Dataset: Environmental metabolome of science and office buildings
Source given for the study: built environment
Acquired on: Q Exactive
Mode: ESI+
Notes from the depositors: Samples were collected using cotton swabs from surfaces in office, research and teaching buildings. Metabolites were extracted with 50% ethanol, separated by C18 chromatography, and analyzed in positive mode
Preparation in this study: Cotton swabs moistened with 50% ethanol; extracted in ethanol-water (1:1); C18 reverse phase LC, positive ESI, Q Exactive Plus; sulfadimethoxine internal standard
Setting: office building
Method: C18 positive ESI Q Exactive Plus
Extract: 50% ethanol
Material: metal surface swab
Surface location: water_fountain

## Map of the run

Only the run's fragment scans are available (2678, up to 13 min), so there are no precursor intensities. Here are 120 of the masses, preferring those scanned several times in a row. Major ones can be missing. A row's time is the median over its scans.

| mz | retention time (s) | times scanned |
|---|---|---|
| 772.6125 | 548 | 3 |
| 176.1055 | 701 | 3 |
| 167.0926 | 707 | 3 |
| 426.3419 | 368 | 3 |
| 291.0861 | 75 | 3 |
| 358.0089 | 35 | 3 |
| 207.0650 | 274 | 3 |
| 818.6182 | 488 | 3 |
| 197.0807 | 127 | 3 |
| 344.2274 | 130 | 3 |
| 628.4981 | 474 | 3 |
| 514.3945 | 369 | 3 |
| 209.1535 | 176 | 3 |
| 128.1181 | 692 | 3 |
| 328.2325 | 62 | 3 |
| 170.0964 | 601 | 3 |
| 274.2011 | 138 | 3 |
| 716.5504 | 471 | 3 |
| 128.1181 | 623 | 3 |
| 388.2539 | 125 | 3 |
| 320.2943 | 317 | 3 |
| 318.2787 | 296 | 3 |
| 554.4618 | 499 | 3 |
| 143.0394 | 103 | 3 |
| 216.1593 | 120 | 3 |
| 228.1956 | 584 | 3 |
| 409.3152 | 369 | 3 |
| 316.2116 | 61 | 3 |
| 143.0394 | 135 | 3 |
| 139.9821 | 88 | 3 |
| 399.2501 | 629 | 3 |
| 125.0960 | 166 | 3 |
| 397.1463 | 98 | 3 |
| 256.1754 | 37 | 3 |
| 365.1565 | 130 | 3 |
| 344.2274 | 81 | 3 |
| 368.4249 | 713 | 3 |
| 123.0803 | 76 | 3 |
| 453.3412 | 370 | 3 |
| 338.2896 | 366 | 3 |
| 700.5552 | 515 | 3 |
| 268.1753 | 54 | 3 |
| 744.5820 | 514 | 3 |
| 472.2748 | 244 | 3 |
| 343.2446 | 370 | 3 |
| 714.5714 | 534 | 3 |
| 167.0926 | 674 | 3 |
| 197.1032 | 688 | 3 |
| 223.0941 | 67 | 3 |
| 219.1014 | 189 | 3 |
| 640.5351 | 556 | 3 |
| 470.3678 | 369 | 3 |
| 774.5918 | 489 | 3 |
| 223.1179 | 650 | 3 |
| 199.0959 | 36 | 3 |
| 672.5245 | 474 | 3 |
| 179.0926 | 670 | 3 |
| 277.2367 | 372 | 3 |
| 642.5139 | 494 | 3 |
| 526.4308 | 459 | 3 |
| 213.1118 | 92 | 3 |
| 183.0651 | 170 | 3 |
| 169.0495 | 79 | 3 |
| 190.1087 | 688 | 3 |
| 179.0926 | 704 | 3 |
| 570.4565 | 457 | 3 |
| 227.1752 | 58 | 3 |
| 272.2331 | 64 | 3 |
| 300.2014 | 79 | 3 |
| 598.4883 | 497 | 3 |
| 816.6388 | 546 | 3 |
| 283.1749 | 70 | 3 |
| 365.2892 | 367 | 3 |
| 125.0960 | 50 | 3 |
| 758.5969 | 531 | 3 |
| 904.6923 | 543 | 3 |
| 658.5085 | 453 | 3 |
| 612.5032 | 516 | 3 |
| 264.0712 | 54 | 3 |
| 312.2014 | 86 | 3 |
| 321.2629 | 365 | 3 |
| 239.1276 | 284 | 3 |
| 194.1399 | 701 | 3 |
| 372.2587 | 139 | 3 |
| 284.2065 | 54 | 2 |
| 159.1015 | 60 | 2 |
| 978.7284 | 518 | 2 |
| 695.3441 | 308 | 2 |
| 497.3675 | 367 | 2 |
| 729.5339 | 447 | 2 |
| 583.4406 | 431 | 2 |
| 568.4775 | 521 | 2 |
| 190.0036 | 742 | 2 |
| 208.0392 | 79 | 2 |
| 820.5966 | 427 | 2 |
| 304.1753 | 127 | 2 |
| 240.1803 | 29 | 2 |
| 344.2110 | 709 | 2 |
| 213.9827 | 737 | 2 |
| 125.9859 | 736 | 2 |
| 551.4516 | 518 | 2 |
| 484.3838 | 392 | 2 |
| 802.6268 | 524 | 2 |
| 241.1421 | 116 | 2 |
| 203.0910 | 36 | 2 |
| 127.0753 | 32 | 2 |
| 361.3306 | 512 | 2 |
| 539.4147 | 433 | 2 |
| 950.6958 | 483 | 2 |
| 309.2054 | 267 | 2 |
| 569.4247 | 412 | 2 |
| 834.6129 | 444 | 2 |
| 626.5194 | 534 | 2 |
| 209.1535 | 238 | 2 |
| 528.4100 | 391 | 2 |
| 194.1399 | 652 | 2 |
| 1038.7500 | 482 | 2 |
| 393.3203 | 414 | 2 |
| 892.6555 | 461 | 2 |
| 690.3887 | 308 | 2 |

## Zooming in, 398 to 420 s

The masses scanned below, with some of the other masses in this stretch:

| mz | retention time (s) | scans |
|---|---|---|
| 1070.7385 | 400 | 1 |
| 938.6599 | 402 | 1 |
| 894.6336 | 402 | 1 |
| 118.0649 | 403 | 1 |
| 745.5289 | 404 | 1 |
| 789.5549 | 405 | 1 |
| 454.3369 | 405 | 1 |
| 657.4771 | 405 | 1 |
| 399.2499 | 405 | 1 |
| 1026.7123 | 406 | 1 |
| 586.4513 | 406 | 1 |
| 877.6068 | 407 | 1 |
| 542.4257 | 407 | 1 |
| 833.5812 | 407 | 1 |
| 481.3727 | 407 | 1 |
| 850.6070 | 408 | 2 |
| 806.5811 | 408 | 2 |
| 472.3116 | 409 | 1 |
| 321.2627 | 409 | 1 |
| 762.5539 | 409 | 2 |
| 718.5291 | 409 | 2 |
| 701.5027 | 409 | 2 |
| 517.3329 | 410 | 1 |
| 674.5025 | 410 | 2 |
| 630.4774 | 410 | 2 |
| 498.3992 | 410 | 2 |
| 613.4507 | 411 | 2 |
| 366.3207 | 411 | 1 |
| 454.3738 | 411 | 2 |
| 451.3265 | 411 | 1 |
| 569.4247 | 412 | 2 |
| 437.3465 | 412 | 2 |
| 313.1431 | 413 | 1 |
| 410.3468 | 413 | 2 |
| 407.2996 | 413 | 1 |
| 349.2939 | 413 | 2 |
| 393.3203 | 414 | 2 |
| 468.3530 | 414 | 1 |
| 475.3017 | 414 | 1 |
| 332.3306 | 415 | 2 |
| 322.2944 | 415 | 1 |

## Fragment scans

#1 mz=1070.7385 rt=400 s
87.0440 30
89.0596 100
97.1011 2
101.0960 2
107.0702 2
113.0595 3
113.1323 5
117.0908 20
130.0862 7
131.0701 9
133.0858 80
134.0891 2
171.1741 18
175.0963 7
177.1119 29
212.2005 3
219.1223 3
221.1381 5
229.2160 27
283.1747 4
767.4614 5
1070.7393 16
Ion formula probably C51H108NO21+. Estimated probability 0.74.
Annotated peaks: 87.0440 = C4H7O2+; 89.0596 = C4H9O2+; 113.1323 = C8H17+; 117.0908 = C6H13O2+; 131.0701 = C6H11O3+; 171.1741 = C11H23O+; 175.0963 = C8H15O4+; 177.1119 = C8H17O4+; 221.1381 = C10H21O5+; 229.2160 = C14H29O2+; 767.4614 = C34H71O18+; 1070.7393 = C51H108NO21+ (precursor)

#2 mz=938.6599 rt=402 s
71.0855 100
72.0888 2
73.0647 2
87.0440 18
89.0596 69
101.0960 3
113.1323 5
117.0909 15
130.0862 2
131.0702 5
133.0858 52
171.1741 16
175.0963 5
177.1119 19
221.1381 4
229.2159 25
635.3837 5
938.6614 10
Likely formula C45H92O18 ([M+NH4]+, ion C45H96NO18+). Estimated probability 0.85. Likely class: Organooxygen compounds. A better scan would help confirm this.
Annotated peaks: 71.0855 = C5H11+; 87.0440 = C4H7O2+; 89.0596 = C4H9O2+; 113.1323 = C8H17+; 117.0909 = C6H13O2+; 131.0702 = C6H11O3+; 171.1741 = C11H23O+; 175.0963 = C8H15O4+; 177.1119 = C8H17O4+; 221.1381 = C10H21O5+; 229.2159 = C14H29O2+; 635.3837 = C28H59O15+; 938.6614 = C45H96NO18+ (precursor)
Chance of each structure for C45H92O18 [M+NH4]+: CCCCCCCCCCCOCCOCCOCCOCCOCCOCCOCCOCCOCCOCCOCCOCCOCCOCCOCCOCCOCCO, p=0.42; not listed, p=0.58

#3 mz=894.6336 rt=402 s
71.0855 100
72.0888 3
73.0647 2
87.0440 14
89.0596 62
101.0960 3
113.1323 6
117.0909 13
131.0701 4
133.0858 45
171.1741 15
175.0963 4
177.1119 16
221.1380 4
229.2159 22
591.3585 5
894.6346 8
Tentatively CCCCCCCCCCCOCCOCCOCCOCCOCCOCCOCCOCCOCCOCCOCCOCCOCCOCCOCCOCCO or a related isomer (C43H88O17, [M+NH4]+). A better scan would help confirm this. Estimated probability 0.56.
Annotated peaks: 71.0855 = C5H11+; 87.0440 = C4H7O2+; 89.0596 = C4H9O2+; 113.1323 = C8H17+; 117.0909 = C6H13O2+; 131.0701 = C6H11O3+; 171.1741 = C11H23O+; 177.1119 = C8H17O4+; 229.2159 = C14H29O2+; 591.3585 = C26H55O14+; 894.6346 = C43H92NO17+ (precursor)

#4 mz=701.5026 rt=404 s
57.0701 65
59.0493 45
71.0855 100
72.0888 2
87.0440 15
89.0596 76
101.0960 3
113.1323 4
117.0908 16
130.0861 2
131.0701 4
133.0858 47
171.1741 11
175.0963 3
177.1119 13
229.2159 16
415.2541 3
Likely formula C35H72O13 ([M+H]+, ion C35H73O13+). A better scan would help confirm this. Estimated probability 0.73.
Annotated peaks: 57.0701 = C4H9+; 59.0493 = C3H7O+; 71.0855 = C5H11+; 87.0440 = C4H7O2+; 89.0596 = C4H9O2+; 113.1323 = C8H17+; 117.0908 = C6H13O2+; 131.0701 = C6H11O3+; 171.1741 = C11H23O+; 177.1119 = C8H17O4+; 229.2159 = C14H29O2+
Chance of each structure for C35H72O13 [M+H]+: CCCCCCCCCCCOCCOCCOCCOCCOCCOCCOCCOCCOCCOCCOCCOCCO, p=0.35; not listed, p=0.65

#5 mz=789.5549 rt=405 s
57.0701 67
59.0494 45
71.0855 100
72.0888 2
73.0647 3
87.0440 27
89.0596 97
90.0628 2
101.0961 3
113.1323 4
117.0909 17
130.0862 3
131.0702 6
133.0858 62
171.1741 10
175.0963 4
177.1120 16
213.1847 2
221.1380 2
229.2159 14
Tentatively CCCCCCCCCCCOCCOCCOCCOCCOCCOCCOCCOCCOCCOCCOCCOCCOCCOCCO or a related isomer (C39H80O15, [M+H]+). Estimated probability 0.51. Likely class: Organooxygen compounds.
Annotated peaks: 57.0701 = C4H9+; 59.0494 = C3H7O+; 71.0855 = C5H11+; 87.0440 = C4H7O2+; 89.0596 = C4H9O2+; 113.1323 = C8H17+; 117.0909 = C6H13O2+; 131.0702 = C6H11O3+; 171.1741 = C11H23O+; 177.1120 = C8H17O4+; 229.2159 = C14H29O2+
Chance of each structure for C39H80O15 [M+H]+: CCCCCCCCCCCOCCOCCOCCOCCOCCOCCOCCOCCOCCOCCOCCOCCOCCOCCO, p=0.34; not listed, p=0.66

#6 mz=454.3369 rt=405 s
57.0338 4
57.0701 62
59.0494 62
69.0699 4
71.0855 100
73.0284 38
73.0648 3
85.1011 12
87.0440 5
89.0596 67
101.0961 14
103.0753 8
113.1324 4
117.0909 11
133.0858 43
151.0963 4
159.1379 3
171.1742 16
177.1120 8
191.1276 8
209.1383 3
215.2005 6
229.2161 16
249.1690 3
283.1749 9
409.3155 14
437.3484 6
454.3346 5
Likely formula C22H44O8 ([M+NH4]+, ion C22H48NO8+). A better scan would help confirm this. Estimated probability 0.83.
Annotated peaks: 57.0338 = C3H5O+; 57.0701 = C4H9+; 59.0494 = C3H7O+; 71.0855 = C5H11+; 73.0284 = C3H5O2+; 85.1011 = C6H13+; 87.0440 = C4H7O2+; 89.0596 = C4H9O2+; 101.0961 = C6H13O+; 103.0753 = C5H11O2+; 117.0909 = C6H13O2+; 151.0963 = C6H15O4+; 171.1742 = C11H23O+; 177.1120 = C8H17O4+; 191.1276 = C9H19O4+; 215.2005 = C13H27O2+; 229.2161 = C14H29O2+; 283.1749 = C12H27O7+ (C10H21NO lost); 409.3155 = C21H45O7+ (CH3NO lost); 454.3346 = C22H48NO8+ (precursor)
Chance of each structure for C22H44O8 [M+NH4]+: CCCCCCCCCCOCCOCCOCCOCCOCCOCC(=O)O, p=0.19; not listed, p=0.81

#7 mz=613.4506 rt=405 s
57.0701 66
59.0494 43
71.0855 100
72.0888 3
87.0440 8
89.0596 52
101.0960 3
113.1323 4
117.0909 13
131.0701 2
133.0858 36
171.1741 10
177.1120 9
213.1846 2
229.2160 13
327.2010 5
The ion is C31H65O11+. Estimated probability 0.97. Likely class: Organooxygen compounds.
Annotated peaks: 57.0701 = C4H9+; 59.0494 = C3H7O+; 71.0855 = C5H11+; 87.0440 = C4H7O2+; 89.0596 = C4H9O2+; 113.1323 = C8H17+; 117.0909 = C6H13O2+; 171.1741 = C11H23O+; 177.1120 = C8H17O4+; 229.2160 = C14H29O2+; 327.2010 = C14H31O8+

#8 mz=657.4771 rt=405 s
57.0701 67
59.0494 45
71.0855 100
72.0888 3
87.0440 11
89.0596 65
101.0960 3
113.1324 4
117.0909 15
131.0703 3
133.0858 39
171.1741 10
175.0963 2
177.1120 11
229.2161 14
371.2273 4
Tentatively CCCCCCCCCCCOCCOCCOCCOCCOCCOCCOCCOCCOCCOCCOCCO or a related isomer (C33H68O12, [M+H]+). Estimated probability 0.50.
Annotated peaks: 57.0701 = C4H9+; 59.0494 = C3H7O+; 71.0855 = C5H11+; 87.0440 = C4H7O2+; 89.0596 = C4H9O2+; 113.1324 = C8H17+; 117.0909 = C6H13O2+; 171.1741 = C11H23O+; 177.1120 = C8H17O4+; 229.2161 = C14H29O2+

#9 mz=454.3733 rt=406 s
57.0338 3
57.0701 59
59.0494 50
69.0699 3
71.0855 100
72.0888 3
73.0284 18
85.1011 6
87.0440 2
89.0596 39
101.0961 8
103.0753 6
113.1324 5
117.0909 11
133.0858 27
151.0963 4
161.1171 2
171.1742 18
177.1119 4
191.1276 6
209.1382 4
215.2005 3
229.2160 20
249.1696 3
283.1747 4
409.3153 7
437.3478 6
Likely formula C23H48O7 ([M+NH4]+, ion C23H52NO7+). Estimated probability 0.99. Likely class: Organooxygen compounds.
Annotated peaks: 57.0701 = C4H9+; 59.0494 = C3H7O+; 71.0855 = C5H11+; 73.0284 = C3H5O2+; 85.1011 = C6H13+; 89.0596 = C4H9O2+; 101.0961 = C6H13O+; 103.0753 = C5H11O2+; 113.1324 = C8H17+; 117.0909 = C6H13O2+; 171.1742 = C11H23O+; 191.1276 = C9H19O4+; 209.1382 = C9H21O5+; 229.2160 = C14H29O2+; 283.1747 = C12H27O7+ (C11H25N lost); 409.3153 = C21H45O7+ (C2H7N lost); 437.3478 = C23H49O7+ (NH3 lost)
Chance of each structure for C23H48O7 [M+NH4]+: CCCCCCCCOCC(C)OCC(C)OCC(C)OCCOCCOCCO (in silico), p=0.18; not listed, p=0.82

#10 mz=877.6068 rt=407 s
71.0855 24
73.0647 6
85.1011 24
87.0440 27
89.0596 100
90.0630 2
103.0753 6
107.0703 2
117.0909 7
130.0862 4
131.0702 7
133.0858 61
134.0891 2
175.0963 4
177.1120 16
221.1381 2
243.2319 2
Appears at about the same time as scan 3, and together they fit one molecule, C43H88O17, as [M+NH4]+ there and [M+H]+ here. The ion is then C43H89O17+.
Annotated peaks: 71.0855 = C5H11+; 73.0647 = C4H9O+; 85.1011 = C6H13+; 87.0440 = C4H7O2+; 89.0596 = C4H9O2+; 103.0753 = C5H11O2+; 117.0909 = C6H13O2+; 131.0702 = C6H11O3+; 175.0963 = C8H15O4+; 177.1120 = C8H17O4+

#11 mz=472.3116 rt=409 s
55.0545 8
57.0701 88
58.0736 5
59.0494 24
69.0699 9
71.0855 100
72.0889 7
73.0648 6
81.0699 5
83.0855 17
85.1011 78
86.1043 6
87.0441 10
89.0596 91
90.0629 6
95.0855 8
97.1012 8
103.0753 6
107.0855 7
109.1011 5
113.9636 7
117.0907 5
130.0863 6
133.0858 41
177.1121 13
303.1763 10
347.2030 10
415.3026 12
Candidate ion formulas, none certain: C21H46NO10+ 0.53. Under C21H46NO10+: assigned product ions: 177.1121 C8H17O4+, 117.0907 C6H13O2+, 109.1011 C8H13+, 107.0855 C8H11+, 103.0753 C5H11O2+, 97.1012 C7H13+, 95.0855 C7H11+, 89.0596 C4H9O2+, 87.0441 C4H7O2+, 85.1011 C6H13+, 83.0855 C6H11+, 81.0699 C6H9+, 73.0648 C4H9O+, 71.0855 C5H11+, 69.0699 C5H9+, 59.0494 C3H7O+, 57.0701 C4H9+, 55.0545 C4H7+. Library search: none.

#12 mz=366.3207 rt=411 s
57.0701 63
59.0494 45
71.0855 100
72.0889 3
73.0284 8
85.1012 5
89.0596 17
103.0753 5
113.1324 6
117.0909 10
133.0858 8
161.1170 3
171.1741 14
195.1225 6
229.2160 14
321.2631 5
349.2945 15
Likely formula C19H40O5 ([M+NH4]+, ion C19H44NO5+). Estimated probability 0.96. Likely class: Organooxygen compounds.
Annotated peaks: 57.0701 = C4H9+; 59.0494 = C3H7O+; 71.0855 = C5H11+; 73.0284 = C3H5O2+; 85.1012 = C6H13+; 103.0753 = C5H11O2+; 113.1324 = C8H17+; 117.0909 = C6H13O2+; 171.1741 = C11H23O+; 195.1225 = C8H19O5+ (C11H25N lost); 321.2631 = C17H37O5+ (C2H7N lost); 349.2945 = C19H41O5+ (NH3 lost)
Chance of each structure for C19H40O5 [M+NH4]+: 2-[2-[2-(2-undecoxyethoxy)ethoxy]ethoxy]ethanol, CCCCCCCCCCCOCCOCCOCCOCCO, p=0.11; not listed, p=0.89

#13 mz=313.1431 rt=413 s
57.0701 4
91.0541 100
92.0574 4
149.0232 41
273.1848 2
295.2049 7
The ion is C19H21O4+. Estimated probability 1.00.
Annotated peaks: 91.0541 = C7H7+; 149.0232 = C8H5O3+ (C11H16O lost)

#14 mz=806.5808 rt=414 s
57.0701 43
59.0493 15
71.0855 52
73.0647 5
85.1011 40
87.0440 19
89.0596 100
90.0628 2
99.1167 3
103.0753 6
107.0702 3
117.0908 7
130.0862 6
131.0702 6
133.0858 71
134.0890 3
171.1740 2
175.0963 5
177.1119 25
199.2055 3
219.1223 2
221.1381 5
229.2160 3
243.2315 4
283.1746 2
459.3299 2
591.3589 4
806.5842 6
Appears at about the same time as scan 5, and the two masses fit one molecule, C39H80O15, as [M+H]+ there and [M+NH4]+ here. Tentatively CCCCCCCCCCCOCCOCCOCCOCCOCCOCCOCCOCCOCCOCCOCCOCCOCCOCCO or a related isomer (C39H80O15, [M+NH4]+). Estimated probability 0.52. Likely class: Organooxygen compounds.
Annotated peaks: 57.0701 = C4H9+; 59.0493 = C3H7O+; 71.0855 = C5H11+; 73.0647 = C4H9O+; 85.1011 = C6H13+; 87.0440 = C4H7O2+; 89.0596 = C4H9O2+; 103.0753 = C5H11O2+; 117.0908 = C6H13O2+; 131.0702 = C6H11O3+; 175.0963 = C8H15O4+; 177.1119 = C8H17O4+; 221.1381 = C10H21O5+; 591.3589 = C26H55O14+; 806.5842 = C39H84NO15+ (precursor)
Chance of each structure for C39H80O15 [M+NH4]+: CCCCCCCCCCCOCCOCCOCCOCCOCCOCCOCCOCCOCCOCCOCCOCCOCCOCCO, p=0.38; not listed, p=0.62

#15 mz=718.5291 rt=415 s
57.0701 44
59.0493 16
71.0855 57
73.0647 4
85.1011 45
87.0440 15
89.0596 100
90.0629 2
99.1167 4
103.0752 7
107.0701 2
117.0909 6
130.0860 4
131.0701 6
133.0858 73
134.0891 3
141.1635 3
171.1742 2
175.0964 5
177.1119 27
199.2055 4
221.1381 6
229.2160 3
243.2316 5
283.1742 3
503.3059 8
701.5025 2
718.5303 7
Comes out with scan 4, and the two masses fit one molecule, C35H72O13, as [M+H]+ there and [M+NH4]+ here. So this ion is probably C35H76NO13+.
Annotated peaks: 57.0701 = C4H9+; 59.0493 = C3H7O+; 71.0855 = C5H11+; 73.0647 = C4H9O+; 85.1011 = C6H13+; 87.0440 = C4H7O2+; 89.0596 = C4H9O2+; 99.1167 = C7H15+; 103.0752 = C5H11O2+; 117.0909 = C6H13O2+; 131.0701 = C6H11O3+; 175.0964 = C8H15O4+; 177.1119 = C8H17O4+; 221.1381 = C10H21O5+; 243.2316 = C15H31O2+; 503.3059 = C22H47O12+; 718.5303 = C35H76NO13+ (precursor)
Chance of each structure for C35H72O13 [M+NH4]+: CCCCCCCCCCCOCCOCCOCCOCCOCCOCCOCCOCCOCCOCCOCCOCCO, p=0.48; not listed, p=0.52

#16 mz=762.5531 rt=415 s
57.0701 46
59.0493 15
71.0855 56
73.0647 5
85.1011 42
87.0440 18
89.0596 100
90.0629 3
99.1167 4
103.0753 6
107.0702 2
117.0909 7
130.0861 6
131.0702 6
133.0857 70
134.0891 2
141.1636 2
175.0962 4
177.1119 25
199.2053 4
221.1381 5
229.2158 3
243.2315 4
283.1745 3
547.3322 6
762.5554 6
Likely formula C37H76O14 ([M+NH4]+, ion C37H80NO14+). Estimated probability 0.87.
Annotated peaks: 57.0701 = C4H9+; 59.0493 = C3H7O+; 71.0855 = C5H11+; 73.0647 = C4H9O+; 85.1011 = C6H13+; 87.0440 = C4H7O2+; 89.0596 = C4H9O2+; 103.0753 = C5H11O2+; 117.0909 = C6H13O2+; 131.0702 = C6H11O3+; 175.0962 = C8H15O4+; 177.1119 = C8H17O4+; 221.1381 = C10H21O5+; 243.2315 = C15H31O2+; 547.3322 = C24H51O13+; 762.5554 = C37H80NO14+ (precursor)
Chance of each structure for C37H76O14 [M+NH4]+: CCCCCCCCCCCOCCOCCOCCOCCOCCOCCOCCOCCOCCOCCOCCOCCOCCO, p=0.46; not listed, p=0.54

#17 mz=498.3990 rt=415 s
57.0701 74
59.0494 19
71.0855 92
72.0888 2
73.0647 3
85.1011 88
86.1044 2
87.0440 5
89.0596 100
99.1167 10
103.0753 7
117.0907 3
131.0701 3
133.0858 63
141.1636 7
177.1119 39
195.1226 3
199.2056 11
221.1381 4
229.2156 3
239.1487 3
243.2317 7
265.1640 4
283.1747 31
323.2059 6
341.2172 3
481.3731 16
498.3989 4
Tentatively CCCCCCCCCCCOCCOCCOCCOCCOCCOCCOCCO or a related isomer (C25H52O8, [M+NH4]+). Estimated probability 0.52. Likely class: Organooxygen compounds.
Annotated peaks: 57.0701 = C4H9+; 59.0494 = C3H7O+; 71.0855 = C5H11+; 85.1011 = C6H13+; 87.0440 = C4H7O2+; 89.0596 = C4H9O2+; 99.1167 = C7H15+; 103.0753 = C5H11O2+; 141.1636 = C10H21+; 177.1119 = C8H17O4+; 199.2056 = C13H27O+; 243.2317 = C15H31O2+; 283.1747 = C12H27O7+; 481.3731 = C25H53O8+ (NH3 lost); 498.3989 = C25H56NO8+ (precursor)

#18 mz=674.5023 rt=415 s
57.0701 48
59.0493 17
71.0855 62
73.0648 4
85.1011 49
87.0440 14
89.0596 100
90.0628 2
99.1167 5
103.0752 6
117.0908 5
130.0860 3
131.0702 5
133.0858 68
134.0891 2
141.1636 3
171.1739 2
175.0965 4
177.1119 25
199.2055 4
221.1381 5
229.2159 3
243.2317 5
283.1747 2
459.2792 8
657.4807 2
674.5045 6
Appears at about the same time as scan 8, and the two masses fit one molecule, C33H68O12, as [M+H]+ there and [M+NH4]+ here. Tentatively CCCCCCCCCCCOCCOCCOCCOCCOCCOCCOCCOCCOCCOCCOCCO or a related isomer (C33H68O12, [M+NH4]+). Estimated probability 0.64. Likely class: Organooxygen compounds.
Annotated peaks: 57.0701 = C4H9+; 59.0493 = C3H7O+; 71.0855 = C5H11+; 85.1011 = C6H13+; 87.0440 = C4H7O2+; 89.0596 = C4H9O2+; 99.1167 = C7H15+; 103.0752 = C5H11O2+; 117.0908 = C6H13O2+; 131.0702 = C6H11O3+; 177.1119 = C8H17O4+; 221.1381 = C10H21O5+; 243.2317 = C15H31O2+; 459.2792 = C20H43O11+; 674.5045 = C33H72NO12+ (precursor)

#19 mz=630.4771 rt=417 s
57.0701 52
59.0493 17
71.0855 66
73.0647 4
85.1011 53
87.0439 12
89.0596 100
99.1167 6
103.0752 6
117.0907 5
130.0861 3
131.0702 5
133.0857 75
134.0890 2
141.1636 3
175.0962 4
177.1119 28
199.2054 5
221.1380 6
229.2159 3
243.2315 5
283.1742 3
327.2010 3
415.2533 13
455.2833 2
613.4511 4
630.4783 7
Tentatively CCCCCCCCCCCOCCOCCOCCOCCOCCOCCOCCOCCOCCOCCO or a related isomer (C31H64O11, [M+NH4]+). Estimated probability 0.59. Likely class: Organooxygen compounds.
Annotated peaks: 57.0701 = C4H9+; 59.0493 = C3H7O+; 71.0855 = C5H11+; 85.1011 = C6H13+; 87.0439 = C4H7O2+; 89.0596 = C4H9O2+; 99.1167 = C7H15+; 103.0752 = C5H11O2+; 117.0907 = C6H13O2+; 131.0702 = C6H11O3+; 175.0962 = C8H15O4+; 177.1119 = C8H17O4+; 199.2054 = C13H27O+; 221.1380 = C10H21O5+; 243.2315 = C15H31O2+; 415.2533 = C18H39O10+; 630.4783 = C31H68NO11+ (precursor)

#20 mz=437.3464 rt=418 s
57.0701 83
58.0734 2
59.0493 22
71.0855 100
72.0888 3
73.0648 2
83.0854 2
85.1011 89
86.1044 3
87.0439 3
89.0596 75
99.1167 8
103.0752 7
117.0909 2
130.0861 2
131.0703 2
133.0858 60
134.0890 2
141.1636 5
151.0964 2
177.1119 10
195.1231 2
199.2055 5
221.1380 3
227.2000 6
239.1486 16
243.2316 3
This mass peaks at the same time as that of scan 9, and the two masses fit one molecule, C23H48O7, as [M+NH4]+ there and [M+H]+ here. The ion is then C23H49O7+.
Annotated peaks: 57.0701 = C4H9+; 59.0493 = C3H7O+; 71.0855 = C5H11+; 85.1011 = C6H13+; 89.0596 = C4H9O2+; 99.1167 = C7H15+; 103.0752 = C5H11O2+; 141.1636 = C10H21+; 177.1119 = C8H17O4+; 199.2055 = C13H27O+; 227.2000 = C14H27O2+; 239.1486 = C10H23O6+ (C13H26O lost)

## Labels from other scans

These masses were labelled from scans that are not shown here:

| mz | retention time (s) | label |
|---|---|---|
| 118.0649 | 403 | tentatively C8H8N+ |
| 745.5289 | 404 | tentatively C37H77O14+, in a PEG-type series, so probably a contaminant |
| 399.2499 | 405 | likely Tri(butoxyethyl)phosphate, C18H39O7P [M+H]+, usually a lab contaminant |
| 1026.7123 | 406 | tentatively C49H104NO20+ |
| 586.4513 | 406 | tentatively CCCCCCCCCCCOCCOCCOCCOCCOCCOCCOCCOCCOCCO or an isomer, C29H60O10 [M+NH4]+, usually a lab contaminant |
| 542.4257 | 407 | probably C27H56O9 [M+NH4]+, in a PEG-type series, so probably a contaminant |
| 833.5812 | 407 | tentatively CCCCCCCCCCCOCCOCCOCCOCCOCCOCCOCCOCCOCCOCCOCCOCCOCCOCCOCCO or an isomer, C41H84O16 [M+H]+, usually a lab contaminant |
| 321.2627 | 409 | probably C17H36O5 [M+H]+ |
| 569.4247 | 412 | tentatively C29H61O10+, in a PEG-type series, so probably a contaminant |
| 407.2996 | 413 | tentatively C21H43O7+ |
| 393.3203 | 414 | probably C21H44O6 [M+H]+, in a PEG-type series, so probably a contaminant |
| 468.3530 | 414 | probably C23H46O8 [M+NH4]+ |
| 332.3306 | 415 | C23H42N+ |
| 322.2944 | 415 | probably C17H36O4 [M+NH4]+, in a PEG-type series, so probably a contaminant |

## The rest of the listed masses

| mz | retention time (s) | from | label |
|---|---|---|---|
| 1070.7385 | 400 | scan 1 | tentatively C51H108NO21+ |
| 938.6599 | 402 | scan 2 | probably C45H92O18 [M+NH4]+, in a PEG-type series, so probably a contaminant |
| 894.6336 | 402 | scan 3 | tentatively CCCCCCCCCCCOCCOCCOCCOCCOCCOCCOCCOCCOCCOCCOCCOCCOCCOCCOCCOCCO or an isomer, C43H88O17 [M+NH4]+, usually a lab contaminant |
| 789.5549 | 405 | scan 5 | tentatively CCCCCCCCCCCOCCOCCOCCOCCOCCOCCOCCOCCOCCOCCOCCOCCOCCOCCO or an isomer, C39H80O15 [M+H]+, usually a lab contaminant |
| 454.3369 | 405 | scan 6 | probably C22H44O8 [M+NH4]+ |
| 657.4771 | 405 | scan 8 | tentatively CCCCCCCCCCCOCCOCCOCCOCCOCCOCCOCCOCCOCCOCCOCCO or an isomer, C33H68O12 [M+H]+, usually a lab contaminant |
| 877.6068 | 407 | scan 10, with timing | probably [M+H]+ of the molecule that gives 894.6336 (C43H88O17), usually a lab contaminant |
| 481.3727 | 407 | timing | probably [M+H]+ of the molecule that gives 498.3992 (tentatively CCCCCCCCCCCOCCOCCOCCOCCOCCOCCOCCO or an isomer), usually a lab contaminant |
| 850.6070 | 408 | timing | probably [M+NH4]+ of the molecule that gives 833.5812 (C41H84O16), usually a lab contaminant |
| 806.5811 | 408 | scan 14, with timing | probably [M+NH4]+ of the molecule that gives 789.5549 (C39H80O15), usually a lab contaminant |
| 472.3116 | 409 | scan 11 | unknown |
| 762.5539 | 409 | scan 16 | probably C37H76O14 [M+NH4]+, in a PEG-type series, so probably a contaminant |
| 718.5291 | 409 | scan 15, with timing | probably [M+NH4]+ of the molecule that gives 701.5027 (C35H72O13), in a PEG-type series, so probably a contaminant |
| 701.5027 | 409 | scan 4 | probably C35H72O13 [M+H]+, in a PEG-type series, so probably a contaminant |
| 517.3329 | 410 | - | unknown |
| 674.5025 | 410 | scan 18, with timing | probably [M+NH4]+ of the molecule that gives 657.4771 (C33H68O12), usually a lab contaminant |
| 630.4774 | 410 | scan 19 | tentatively CCCCCCCCCCCOCCOCCOCCOCCOCCOCCOCCOCCOCCOCCO or an isomer, C31H64O11 [M+NH4]+, usually a lab contaminant |
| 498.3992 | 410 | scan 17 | tentatively CCCCCCCCCCCOCCOCCOCCOCCOCCOCCOCCO or an isomer, C25H52O8 [M+NH4]+, usually a lab contaminant |
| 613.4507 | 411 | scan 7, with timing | probably [M+H]+ of the molecule that gives 630.4774 (tentatively CCCCCCCCCCCOCCOCCOCCOCCOCCOCCOCCOCCOCCOCCO or an isomer), usually a lab contaminant |
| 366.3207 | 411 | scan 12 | probably C19H40O5 [M+NH4]+, in a PEG-type series, so probably a contaminant |
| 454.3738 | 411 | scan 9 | probably C23H48O7 [M+NH4]+, in a PEG-type series, so probably a contaminant |
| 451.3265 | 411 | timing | probably [M+H]+ of the molecule that gives 468.3530 (C23H46O8) |
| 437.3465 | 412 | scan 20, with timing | probably [M+H]+ of the molecule that gives 454.3738 (C23H48O7), in a PEG-type series, so probably a contaminant |
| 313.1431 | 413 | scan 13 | C19H21O4+ |
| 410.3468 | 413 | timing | probably [M+NH4]+ of the molecule that gives 393.3203 (C21H44O6), in a PEG-type series, so probably a contaminant |
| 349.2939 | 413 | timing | probably [M+H]+ of the molecule that gives 366.3207 (C19H40O5), in a PEG-type series, so probably a contaminant |
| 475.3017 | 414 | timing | probably [M+K]+ of the molecule that gives 454.3738 (C23H48O7), in a PEG-type series, so probably a contaminant |

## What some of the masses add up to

- At 402 s, 2 masses probably come from one molecule, tentatively CCCCCCCCCCCOCCOCCOCCOCCOCCOCCOCCOCCOCCOCCOCCOCCOCCOCCOCCOCCO or an isomer (C43H88O17), usually a lab contaminant: 894.6336 [M+NH4]+ and 877.6068 [M+H]+.
- At 405 s, 2 masses probably come from one molecule, tentatively CCCCCCCCCCCOCCOCCOCCOCCOCCOCCOCCOCCOCCOCCOCCOCCOCCOCCO or an isomer (C39H80O15), usually a lab contaminant: 789.5549 [M+H]+ and 806.5811 [M+NH4]+.
- At 405 s, 2 masses probably come from one molecule, tentatively CCCCCCCCCCCOCCOCCOCCOCCOCCOCCOCCOCCOCCOCCOCCO or an isomer (C33H68O12), usually a lab contaminant: 657.4771 [M+H]+ and 674.5025 [M+NH4]+.
- At 407 s, 2 masses probably come from one molecule, tentatively CCCCCCCCCCCOCCOCCOCCOCCOCCOCCOCCOCCOCCOCCOCCOCCOCCOCCOCCO or an isomer (C41H84O16), usually a lab contaminant: 833.5812 [M+H]+ and 850.6070 [M+NH4]+.
- At 409 s, 2 masses probably come from one molecule, C35H72O13, in a PEG-type series, so probably a contaminant: 701.5027 [M+H]+ and 718.5291 [M+NH4]+.
- At 410 s, 2 masses probably come from one molecule, tentatively CCCCCCCCCCCOCCOCCOCCOCCOCCOCCOCCOCCOCCOCCO or an isomer (C31H64O11), usually a lab contaminant: 630.4774 [M+NH4]+ and 613.4507 [M+H]+.
- At 410 s, 2 masses probably come from one molecule, tentatively CCCCCCCCCCCOCCOCCOCCOCCOCCOCCOCCO or an isomer (C25H52O8), usually a lab contaminant: 498.3992 [M+NH4]+ and 481.3727 [M+H]+.
- At 411 s, 2 masses probably come from one molecule, C19H40O5, in a PEG-type series, so probably a contaminant: 366.3207 [M+NH4]+ and 349.2939 [M+H]+.
- At 411 s, 3 masses probably come from one molecule, C23H48O7, in a PEG-type series, so probably a contaminant: 454.3738 [M+NH4]+, 437.3465 [M+H]+ and 475.3017 [M+K]+.
- At 414 s, 2 masses probably come from one molecule, C21H44O6, in a PEG-type series, so probably a contaminant: 393.3203 [M+H]+ and 410.3468 [M+NH4]+.
- At 414 s, 2 masses probably come from one molecule, C23H46O8: 468.3530 [M+NH4]+ and 451.3265 [M+H]+.